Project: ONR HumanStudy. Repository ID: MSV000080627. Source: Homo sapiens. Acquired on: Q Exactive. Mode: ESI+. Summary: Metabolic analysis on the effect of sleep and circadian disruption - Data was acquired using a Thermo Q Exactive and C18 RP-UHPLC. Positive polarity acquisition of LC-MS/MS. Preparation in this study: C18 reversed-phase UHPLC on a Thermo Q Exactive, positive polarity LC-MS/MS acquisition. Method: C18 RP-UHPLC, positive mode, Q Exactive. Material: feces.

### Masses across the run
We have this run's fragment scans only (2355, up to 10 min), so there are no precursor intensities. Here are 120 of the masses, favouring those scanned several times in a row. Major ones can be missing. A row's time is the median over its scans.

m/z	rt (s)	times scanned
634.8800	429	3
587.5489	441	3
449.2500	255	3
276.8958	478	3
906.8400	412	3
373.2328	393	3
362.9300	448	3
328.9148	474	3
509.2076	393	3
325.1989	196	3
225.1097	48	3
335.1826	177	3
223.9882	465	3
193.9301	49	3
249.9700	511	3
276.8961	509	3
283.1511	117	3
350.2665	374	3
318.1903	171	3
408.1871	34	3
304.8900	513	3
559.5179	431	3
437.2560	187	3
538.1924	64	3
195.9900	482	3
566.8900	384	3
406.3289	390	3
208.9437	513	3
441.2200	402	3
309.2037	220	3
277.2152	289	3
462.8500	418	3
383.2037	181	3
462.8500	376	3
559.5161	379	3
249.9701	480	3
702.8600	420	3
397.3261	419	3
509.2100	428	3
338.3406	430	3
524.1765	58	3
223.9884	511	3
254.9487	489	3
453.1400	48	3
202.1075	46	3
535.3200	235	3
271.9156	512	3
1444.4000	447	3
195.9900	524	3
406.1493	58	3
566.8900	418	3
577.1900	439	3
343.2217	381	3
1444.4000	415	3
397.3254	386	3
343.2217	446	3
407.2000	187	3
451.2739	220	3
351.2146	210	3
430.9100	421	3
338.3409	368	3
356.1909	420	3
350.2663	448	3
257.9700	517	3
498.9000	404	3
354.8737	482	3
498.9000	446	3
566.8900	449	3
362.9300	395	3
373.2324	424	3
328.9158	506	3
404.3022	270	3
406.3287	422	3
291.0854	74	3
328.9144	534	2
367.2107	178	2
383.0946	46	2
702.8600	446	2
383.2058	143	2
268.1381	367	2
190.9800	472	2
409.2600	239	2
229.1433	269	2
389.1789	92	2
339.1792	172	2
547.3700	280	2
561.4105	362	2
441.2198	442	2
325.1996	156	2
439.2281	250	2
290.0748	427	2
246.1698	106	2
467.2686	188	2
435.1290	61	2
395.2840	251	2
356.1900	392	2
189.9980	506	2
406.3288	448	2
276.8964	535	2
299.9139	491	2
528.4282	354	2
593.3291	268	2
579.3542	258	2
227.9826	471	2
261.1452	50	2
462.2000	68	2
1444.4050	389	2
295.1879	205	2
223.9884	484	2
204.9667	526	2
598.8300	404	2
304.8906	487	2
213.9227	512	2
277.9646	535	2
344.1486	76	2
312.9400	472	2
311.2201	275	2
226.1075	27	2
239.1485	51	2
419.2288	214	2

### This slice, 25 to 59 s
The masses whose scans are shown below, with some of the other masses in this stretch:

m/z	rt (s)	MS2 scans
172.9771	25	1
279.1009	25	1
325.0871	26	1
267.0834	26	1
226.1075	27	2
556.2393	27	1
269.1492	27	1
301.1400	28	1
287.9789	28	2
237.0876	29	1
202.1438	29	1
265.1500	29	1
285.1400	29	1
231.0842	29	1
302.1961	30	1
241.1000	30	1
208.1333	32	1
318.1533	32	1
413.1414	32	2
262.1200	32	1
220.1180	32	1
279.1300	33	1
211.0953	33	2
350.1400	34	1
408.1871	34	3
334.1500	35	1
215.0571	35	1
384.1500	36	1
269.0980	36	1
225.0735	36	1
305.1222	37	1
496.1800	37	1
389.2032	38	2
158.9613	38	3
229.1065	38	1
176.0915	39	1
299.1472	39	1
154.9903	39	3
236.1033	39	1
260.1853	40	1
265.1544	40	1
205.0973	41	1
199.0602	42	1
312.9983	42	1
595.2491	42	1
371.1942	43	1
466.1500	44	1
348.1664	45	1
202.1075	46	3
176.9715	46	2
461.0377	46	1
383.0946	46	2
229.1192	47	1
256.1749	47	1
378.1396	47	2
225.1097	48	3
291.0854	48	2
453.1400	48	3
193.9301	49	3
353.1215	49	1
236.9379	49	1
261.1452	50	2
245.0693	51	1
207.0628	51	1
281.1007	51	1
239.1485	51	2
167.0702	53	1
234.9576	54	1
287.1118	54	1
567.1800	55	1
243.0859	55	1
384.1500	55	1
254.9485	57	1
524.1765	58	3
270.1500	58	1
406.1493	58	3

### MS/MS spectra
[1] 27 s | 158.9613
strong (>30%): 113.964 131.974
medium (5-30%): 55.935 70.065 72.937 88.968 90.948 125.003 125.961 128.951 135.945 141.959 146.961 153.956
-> Reads as salt cluster ion. (p = 0.80)

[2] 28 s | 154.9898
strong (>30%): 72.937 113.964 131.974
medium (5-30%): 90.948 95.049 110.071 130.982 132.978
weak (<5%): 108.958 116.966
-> Reads as inorganic or metal-containing ion. (p = 0.80)

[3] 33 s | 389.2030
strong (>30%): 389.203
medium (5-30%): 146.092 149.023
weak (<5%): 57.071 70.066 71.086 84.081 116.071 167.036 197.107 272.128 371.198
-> Fragments with one fitting formula: 84.081 C5H10N+, 71.086 C5H11+, 57.071 C4H9+. No confident formula. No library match.

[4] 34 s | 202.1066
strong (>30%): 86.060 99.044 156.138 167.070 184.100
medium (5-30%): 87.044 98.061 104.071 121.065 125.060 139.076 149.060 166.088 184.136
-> [M+H]+ of C9H15NO4; best candidate, uncertain: 4-(4-oxopentanoylamino)butanoic acid, CC(=O)CCC(=O)NCCCC(=O)O. (p = 0.58).
Peak assignments:
  167.070 C9H11O3+ loss of H2O + NH3
  149.060 C9H9O2+ loss of 2 H2O + NH3
  139.076 C8H11O2+ loss of CH5NO2
  125.060 C7H9O2+ loss of C2H7NO2
  121.065 C8H9O+
  104.071 C4H10NO2+ loss of C5H6O2
  99.044 C5H7O2+
  98.061 C5H8NO+
  87.044 C4H7O2+
  86.060 C4H8NO+
Ranked candidates for C9H15NO4 [M+H]+:
  58% 4-(4-oxopentanoylamino)butanoic acid, CC(=O)CCC(=O)NCCCC(=O)O
  42% not listed

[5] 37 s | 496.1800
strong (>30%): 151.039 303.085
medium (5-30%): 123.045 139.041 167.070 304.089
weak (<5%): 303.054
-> Composition C23H30NO11+; not identified further. (p = 0.98).
Peak assignments:
  303.085 C16H15O6+
  167.070 C9H11O3+
  151.039 C8H7O3+
  123.045 C7H7O2+

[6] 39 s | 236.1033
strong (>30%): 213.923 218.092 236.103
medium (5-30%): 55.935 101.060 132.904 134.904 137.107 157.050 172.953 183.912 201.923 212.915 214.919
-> Losses from the precursor: H2O to 218.092. Fragments with one fitting formula: 137.107 C8H13N2+. No confident formula. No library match.

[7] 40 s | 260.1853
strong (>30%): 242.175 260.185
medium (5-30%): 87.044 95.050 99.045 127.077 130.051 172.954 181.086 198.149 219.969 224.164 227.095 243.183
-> Tentative composition C13H26NO4+. (p = 0.86).
Peak assignments:
  260.185 C13H26NO4+ precursor
  242.175 C13H24NO3+ loss of H2O
  224.164 C13H22NO2+ loss of 2 H2O
  198.149 C11H20NO2+ loss of C2H6O2
  99.045 C5H7O2+
  95.050 C6H7O+
  87.044 C4H7O2+

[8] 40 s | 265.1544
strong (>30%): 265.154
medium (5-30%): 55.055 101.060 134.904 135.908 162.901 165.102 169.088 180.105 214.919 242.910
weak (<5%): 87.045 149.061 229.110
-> Tentative composition C14H21N2O3+.

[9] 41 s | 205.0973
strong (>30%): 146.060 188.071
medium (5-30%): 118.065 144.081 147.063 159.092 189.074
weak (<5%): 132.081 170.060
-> [M+H]+ of Tryptophan (C11H12N2O2); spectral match. NC(Cc1c[nH]c2ccccc12)C(=O)O Alternative with the same formula: O=C(O)CNCc1c[nH]c2ccccc12. (Organoheterocyclic compounds / Indoles and derivatives).
Peak assignments:
  188.071 C11H10NO2+ loss of NH3
  170.060 C11H8NO+ loss of H2O + NH3
  159.092 C10H11N2+ loss of CH2O2
  146.060 C9H8NO+ loss of C2H5NO
  144.081 C10H10N+ loss of CH3NO2
  132.081 C9H10N+ loss of C2H3NO2
  118.065 C8H8N+ loss of C3H5NO2

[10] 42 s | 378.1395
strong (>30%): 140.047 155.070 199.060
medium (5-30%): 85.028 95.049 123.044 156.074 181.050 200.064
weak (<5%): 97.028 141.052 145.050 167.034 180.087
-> Glucosyringic acid, COc1cc(C(=O)O)cc(OC)c1OC1OC(CO)C(O)C(O)C1O or a close isomer (C15H20O10, [M+NH4]+). (p = 0.94). Likely class: Tannins.
Peak assignments:
  199.060 C9H11O5+
  181.050 C9H9O4+
  180.087 C6H14NO5+
  155.070 C8H11O3+
  123.044 C7H7O2+
  97.028 C5H5O2+
  95.049 C6H7O+
  85.028 C4H5O2+
Ranked candidates for C15H20O10 [M+NH4]+:
  40% Glucosyringic acid, COc1cc(C(=O)O)cc(OC)c1OC1OC(CO)C(O)C(O)C1O
  12% Benzoic acid + 1O, 2MeO, O-Hex, COc1cc(C(=O)OC2OC(CO)C(O)C(O)C2O)cc(OC)c1O
  48% not listed

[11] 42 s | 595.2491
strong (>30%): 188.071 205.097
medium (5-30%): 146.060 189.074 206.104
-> Formula candidates: C28H39N2O12+, score 0.10. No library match.

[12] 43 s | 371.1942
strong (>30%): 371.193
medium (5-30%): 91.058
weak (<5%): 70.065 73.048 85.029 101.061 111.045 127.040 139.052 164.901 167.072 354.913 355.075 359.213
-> Fragments with one fitting formula: 111.045 C6H7O2+, 101.061 C5H9O2+, 85.029 C4H5O2+, 70.065 C4H8N+. Possible markers: 70.065 (proline immonium). No confident formula. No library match.

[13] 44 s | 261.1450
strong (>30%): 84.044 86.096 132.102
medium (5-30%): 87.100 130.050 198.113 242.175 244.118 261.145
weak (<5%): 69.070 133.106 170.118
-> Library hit: gamma-Glutamylleucine; C11H20N2O5; [M+H]+; CC(C)CC(N=C(O)CCC(N)C(=O)O)C(=O)O. No standard was run, so an isomer is possible. Class: Organic acids and derivatives > Carboxylic acids and derivatives.
Peak assignments:
  261.145 C11H21N2O5+ precursor
  244.118 C11H18NO5+ loss of NH3
  198.113 C10H16NO3+ loss of CH5NO2
  170.118 C9H16NO2+ loss of C2H5NO3
  132.102 C6H14NO2+
  130.050 C5H8NO3+
  86.096 C5H12N+
  84.044 C4H6NO+

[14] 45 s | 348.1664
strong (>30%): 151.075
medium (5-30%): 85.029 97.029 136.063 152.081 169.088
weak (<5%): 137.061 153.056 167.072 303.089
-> Tentatively COc1cc(CCO)ccc1OC1OC(CO)C(O)C(O)C1O or a related isomer (C15H22O8, [M+NH4]+). (p = 0.69). Likely class: Organooxygen compounds. This scan alone may not settle the call.
Peak assignments:
  151.075 C9H11O2+
  97.029 C5H5O2+
  85.029 C4H5O2+
Ranked candidates for C15H22O8 [M+NH4]+:
  10% COc1cc(CCO)ccc1OC1OC(CO)C(O)C(O)C1O
  6% COc1cc(CCOC2OC(CO)C(O)C(O)C2O)ccc1O
  84% not listed

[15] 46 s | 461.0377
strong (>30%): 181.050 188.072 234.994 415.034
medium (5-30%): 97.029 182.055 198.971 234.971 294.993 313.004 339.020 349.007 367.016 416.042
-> Losses from the precursor: CH2O2 to 415.034. Fragments with one fitting formula: 97.029 C5H5O2+. No confident formula. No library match.

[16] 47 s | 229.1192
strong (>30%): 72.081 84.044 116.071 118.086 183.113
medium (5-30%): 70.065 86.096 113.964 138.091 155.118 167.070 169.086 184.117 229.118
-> Likely formula C10H16N2O4 ([M+H]+, ion C10H17N2O4+). (p = 0.94). Likely class: Carboxylic acids and derivatives.
Peak assignments:
  229.118 C10H17N2O4+ precursor
  183.113 C9H15N2O2+ loss of CH2O2
  169.086 C9H13O3+ loss of CH4N2O
  167.070 C9H11O3+ loss of CH6N2O
  155.118 C8H15N2O+ loss of C2H2O3
  138.091 C8H12NO+ loss of C2H5NO3
  118.086 C5H12NO2+
  116.071 C5H10NO2+
  86.096 C5H12N+
  84.044 C4H6NO+
  72.081 C4H10N+
  70.065 C4H8N+
Ranked candidates for C10H16N2O4 [M+H]+:
  14% Pyroglutamylvaline, CC(C)C(NC(=O)C1CCC(=O)N1)C(=O)O
  86% not listed

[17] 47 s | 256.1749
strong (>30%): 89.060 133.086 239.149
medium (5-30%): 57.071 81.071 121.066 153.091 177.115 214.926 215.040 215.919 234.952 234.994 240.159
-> [M+NH4]+ of C10H22O6, probably pentaethylene glycol, OCCOCCOCCOCCOCCO. (p = 0.84). Likely class: Organooxygen compounds.
Peak assignments:
  239.149 C10H23O6+ loss of NH3
  153.091 C9H13O2+
  133.086 C6H13O3+
  89.060 C4H9O2+
  81.071 C6H9+
  57.071 C4H9+
Ranked candidates for C10H22O6 [M+NH4]+:
  84% pentaethylene glycol, OCCOCCOCCOCCOCCO
  16% not listed

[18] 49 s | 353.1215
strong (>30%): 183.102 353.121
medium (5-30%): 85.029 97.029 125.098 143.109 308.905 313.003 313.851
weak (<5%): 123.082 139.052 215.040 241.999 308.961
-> Comes out with scan 14, and together they fit one molecule, C15H22O8, as [M+NH4]+ there and [M+Na]+ here. That would make the ion C15H22NaO8+.

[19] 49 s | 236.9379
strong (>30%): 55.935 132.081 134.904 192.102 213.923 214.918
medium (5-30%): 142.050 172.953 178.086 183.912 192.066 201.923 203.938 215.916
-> Probably not a sample metabolite as such: iron adduct ion, FeC4H7NO5S+. This scan alone may not settle the call. (p = 0.75)

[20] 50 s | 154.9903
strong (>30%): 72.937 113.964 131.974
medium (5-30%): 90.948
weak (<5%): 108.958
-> Reads as inorganic or metal-containing ion. (p = 0.80)

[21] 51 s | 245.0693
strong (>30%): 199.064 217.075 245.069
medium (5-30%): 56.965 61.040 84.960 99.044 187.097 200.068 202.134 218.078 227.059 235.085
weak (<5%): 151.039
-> Reads as metal adduct ion. (p = 0.85)

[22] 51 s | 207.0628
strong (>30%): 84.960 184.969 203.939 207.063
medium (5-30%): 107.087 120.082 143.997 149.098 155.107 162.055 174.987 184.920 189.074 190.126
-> Fragments with one fitting formula: 107.087 C8H11+. No confident formula. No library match.

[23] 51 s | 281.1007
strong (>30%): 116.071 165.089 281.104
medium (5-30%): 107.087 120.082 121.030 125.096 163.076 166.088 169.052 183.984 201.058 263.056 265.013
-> Fragments with one fitting formula: 120.082 C8H10N+, 116.071 C5H10NO2+, 107.087 C8H11+. Possible markers: 120.082 (phenylalanine immonium). No confident formula. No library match.

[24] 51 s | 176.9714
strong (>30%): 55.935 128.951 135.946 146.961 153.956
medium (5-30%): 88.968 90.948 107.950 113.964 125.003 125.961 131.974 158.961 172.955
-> Reads as inorganic or metal-containing ion. (p = 0.80)

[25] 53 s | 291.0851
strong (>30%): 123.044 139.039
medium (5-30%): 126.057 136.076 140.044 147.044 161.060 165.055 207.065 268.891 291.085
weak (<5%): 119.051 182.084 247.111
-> epicatechin, C15H14O6, [M+H]+, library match (level 2). SMILES Oc1cc(O)c2c(c1)OC(c1ccc(O)c(O)c1)C(O)C2 Ambiguous: 3`,4,4`,5,7-Pentahydroxyflavan (Oc1cc(O)c2c(c1)OC(c1ccc(O)c(O)c1)CC2O) fits too. Compound class: Phenylpropanoids and polyketides / Flavonoids.
Peak assignments:
  291.085 C15H15O6+ precursor
  207.065 C11H11O4+ loss of C4H4O2
  165.055 C9H9O3+
  161.060 C10H9O2+
  147.044 C9H7O2+
  139.039 C7H7O3+
  123.044 C7H7O2+

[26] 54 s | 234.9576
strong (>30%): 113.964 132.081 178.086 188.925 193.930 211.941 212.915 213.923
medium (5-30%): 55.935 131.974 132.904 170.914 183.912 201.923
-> Reads as inorganic or metal-containing ion. (p = 0.80)

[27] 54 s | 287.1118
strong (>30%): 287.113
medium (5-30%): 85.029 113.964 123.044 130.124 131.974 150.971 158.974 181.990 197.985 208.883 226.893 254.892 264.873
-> Fragments with one fitting formula: 85.029 C4H5O2+. No confident formula. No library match.

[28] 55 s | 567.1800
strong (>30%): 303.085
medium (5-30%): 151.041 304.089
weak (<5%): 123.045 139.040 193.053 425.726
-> Formula candidates: C18H36N2O16P+, score 0.09. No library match.

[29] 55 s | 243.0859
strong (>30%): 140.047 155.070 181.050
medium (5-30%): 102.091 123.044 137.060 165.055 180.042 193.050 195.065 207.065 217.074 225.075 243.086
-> Likely formula C11H14O6 ([M+H]+, ion C11H15O6+). (p = 0.96). Likely class: Organooxygen compounds.
Peak assignments:
  243.086 C11H15O6+ precursor
  225.075 C11H13O5+ loss of H2O
  207.065 C11H11O4+ loss of 2 H2O
  195.065 C10H11O4+ loss of CH4O2
  193.050 C10H9O4+
  181.050 C9H9O4+ loss of C2H6O2
  165.055 C9H9O3+ loss of C2H6O3
  155.070 C8H11O3+ loss of C3H4O3
  137.060 C8H9O2+
  123.044 C7H7O2+
Ranked candidates for C11H14O6 [M+H]+:
  48% 2,3-dihydroxy-1-(4-hydroxy-3,5-dimethoxyphenyl)propan-1-one, COc1cc(C(=O)C(O)CO)cc(OC)c1O
  4% methyl 2-hydroxy-2-(4-hydroxy-3,5-dimethoxyphenyl)acetate, COC(=O)C(O)c1cc(OC)c(O)c(OC)c1
  48% not listed

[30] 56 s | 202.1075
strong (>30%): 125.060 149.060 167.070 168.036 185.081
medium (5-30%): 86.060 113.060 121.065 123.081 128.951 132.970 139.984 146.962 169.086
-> Composition C9H16NO4+; not identified further. (p = 0.99).
Peak assignments:
  185.081 C9H13O4+ loss of NH3
  167.070 C9H11O3+ loss of H2O + NH3
  149.060 C9H9O2+ loss of 2 H2O + NH3
  125.060 C7H9O2+ loss of C2H7NO2
  121.065 C8H9O+
  113.060 C6H9O2+ loss of C3H7NO2

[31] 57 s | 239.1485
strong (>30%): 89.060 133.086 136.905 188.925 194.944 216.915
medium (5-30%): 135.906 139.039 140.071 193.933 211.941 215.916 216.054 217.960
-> Appears at about the same time as scan 17, and the two masses fit one molecule, C10H22O6, as [M+NH4]+ there and [M+H]+ here. That would make the ion C10H23O6+.

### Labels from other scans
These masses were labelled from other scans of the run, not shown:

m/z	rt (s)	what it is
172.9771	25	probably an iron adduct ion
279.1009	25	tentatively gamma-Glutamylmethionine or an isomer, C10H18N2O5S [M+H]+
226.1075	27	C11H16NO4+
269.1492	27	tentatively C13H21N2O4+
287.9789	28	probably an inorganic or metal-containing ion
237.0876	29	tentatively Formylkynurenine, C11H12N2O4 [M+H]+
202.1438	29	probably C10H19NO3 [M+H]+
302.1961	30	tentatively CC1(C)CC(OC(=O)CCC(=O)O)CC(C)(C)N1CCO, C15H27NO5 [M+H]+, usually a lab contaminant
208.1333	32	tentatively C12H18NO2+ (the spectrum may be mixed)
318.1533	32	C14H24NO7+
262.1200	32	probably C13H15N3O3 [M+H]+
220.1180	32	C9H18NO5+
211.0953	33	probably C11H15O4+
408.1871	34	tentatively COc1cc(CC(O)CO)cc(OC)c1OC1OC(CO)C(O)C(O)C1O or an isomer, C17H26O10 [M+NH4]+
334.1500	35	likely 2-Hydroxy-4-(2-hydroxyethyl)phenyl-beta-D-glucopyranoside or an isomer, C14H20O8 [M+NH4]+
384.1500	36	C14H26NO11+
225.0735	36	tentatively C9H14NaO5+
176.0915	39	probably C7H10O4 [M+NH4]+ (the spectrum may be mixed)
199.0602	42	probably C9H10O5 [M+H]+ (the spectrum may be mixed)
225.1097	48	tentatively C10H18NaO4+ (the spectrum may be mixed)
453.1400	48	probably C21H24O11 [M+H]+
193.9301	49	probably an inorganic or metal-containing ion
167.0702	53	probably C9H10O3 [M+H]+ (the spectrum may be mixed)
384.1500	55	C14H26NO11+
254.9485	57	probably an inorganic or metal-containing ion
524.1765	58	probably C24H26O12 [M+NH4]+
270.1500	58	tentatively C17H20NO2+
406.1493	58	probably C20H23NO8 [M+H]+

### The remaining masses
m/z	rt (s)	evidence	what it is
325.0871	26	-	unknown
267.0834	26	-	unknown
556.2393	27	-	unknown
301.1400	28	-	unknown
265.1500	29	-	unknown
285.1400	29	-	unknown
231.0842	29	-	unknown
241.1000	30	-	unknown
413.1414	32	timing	probably [M+Na]+ of the molecule that gives 408.1871 (tentatively COc1cc(CC(O)CO)cc(OC)c1OC1OC(CO)C(O)C(O)C1O or an isomer)
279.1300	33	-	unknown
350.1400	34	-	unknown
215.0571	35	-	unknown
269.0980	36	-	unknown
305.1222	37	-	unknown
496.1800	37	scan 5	C23H30NO11+
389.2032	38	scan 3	unknown
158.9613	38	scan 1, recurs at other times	probably a salt cluster ion (perhaps background, or a peak's tail)
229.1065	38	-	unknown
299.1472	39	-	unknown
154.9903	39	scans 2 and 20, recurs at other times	probably an inorganic or metal-containing ion (perhaps background, or a peak's tail)
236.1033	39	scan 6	unknown
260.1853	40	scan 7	tentatively C13H26NO4+
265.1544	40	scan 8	tentatively C14H21N2O3+
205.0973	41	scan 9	putatively Tryptophan or an isomer, C11H12N2O2 [M+H]+
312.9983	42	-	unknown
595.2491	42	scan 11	unknown
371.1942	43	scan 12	unknown
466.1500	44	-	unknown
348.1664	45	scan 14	tentatively COc1cc(CCO)ccc1OC1OC(CO)C(O)C(O)C1O or an isomer, C15H22O8 [M+NH4]+
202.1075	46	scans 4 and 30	tentatively 4-(4-oxopentanoylamino)butanoic acid, C9H15NO4 [M+H]+
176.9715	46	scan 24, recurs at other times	probably an inorganic or metal-containing ion (perhaps background, or a peak's tail)
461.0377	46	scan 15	unknown
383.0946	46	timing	probably [M+Na]+ of the molecule that gives 378.1396 (Glucosyringic acid or an isomer)
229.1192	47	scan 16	probably C10H16N2O4 [M+H]+
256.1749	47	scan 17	likely pentaethylene glycol, C10H22O6 [M+NH4]+, usually a lab contaminant
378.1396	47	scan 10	Glucosyringic acid or an isomer, C15H20O10 [M+NH4]+
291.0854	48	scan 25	putatively epicatechin or an isomer, C15H14O6 [M+H]+
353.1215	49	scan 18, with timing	probably [M+Na]+ of the molecule that gives 348.1664 (tentatively COc1cc(CCO)ccc1OC1OC(CO)C(O)C(O)C1O or an isomer)
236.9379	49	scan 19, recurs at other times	probably an iron adduct ion (perhaps background, or a peak's tail)
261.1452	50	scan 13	putatively gamma-Glutamylleucine or an isomer, C11H20N2O5 [M+H]+
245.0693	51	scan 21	probably a metal adduct ion
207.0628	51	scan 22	unknown
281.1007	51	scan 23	unknown
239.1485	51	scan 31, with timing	probably [M+H]+ of the molecule that gives 256.1749 (likely pentaethylene glycol), usually a lab contaminant
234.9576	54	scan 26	probably an inorganic or metal-containing ion
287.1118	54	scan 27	unknown
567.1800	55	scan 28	unknown
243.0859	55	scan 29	probably C11H14O6 [M+H]+

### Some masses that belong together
- At 34 s, 2 masses probably come from one molecule, tentatively COc1cc(CC(O)CO)cc(OC)c1OC1OC(CO)C(O)C(O)C1O or an isomer (C17H26O10): 408.1871 [M+NH4]+ and 413.1414 [M+Na]+.
- At 45 s, 2 masses probably come from one molecule, tentatively COc1cc(CCO)ccc1OC1OC(CO)C(O)C(O)C1O or an isomer (C15H22O8): 348.1664 [M+NH4]+ and 353.1215 [M+Na]+.
- At 47 s, 2 masses probably come from one molecule, likely pentaethylene glycol (C10H22O6), usually a lab contaminant: 256.1749 [M+NH4]+ and 239.1485 [M+H]+.
- At 47 s, 2 masses probably come from one molecule, Glucosyringic acid or an isomer (C15H20O10): 378.1396 [M+NH4]+ and 383.0946 [M+Na]+.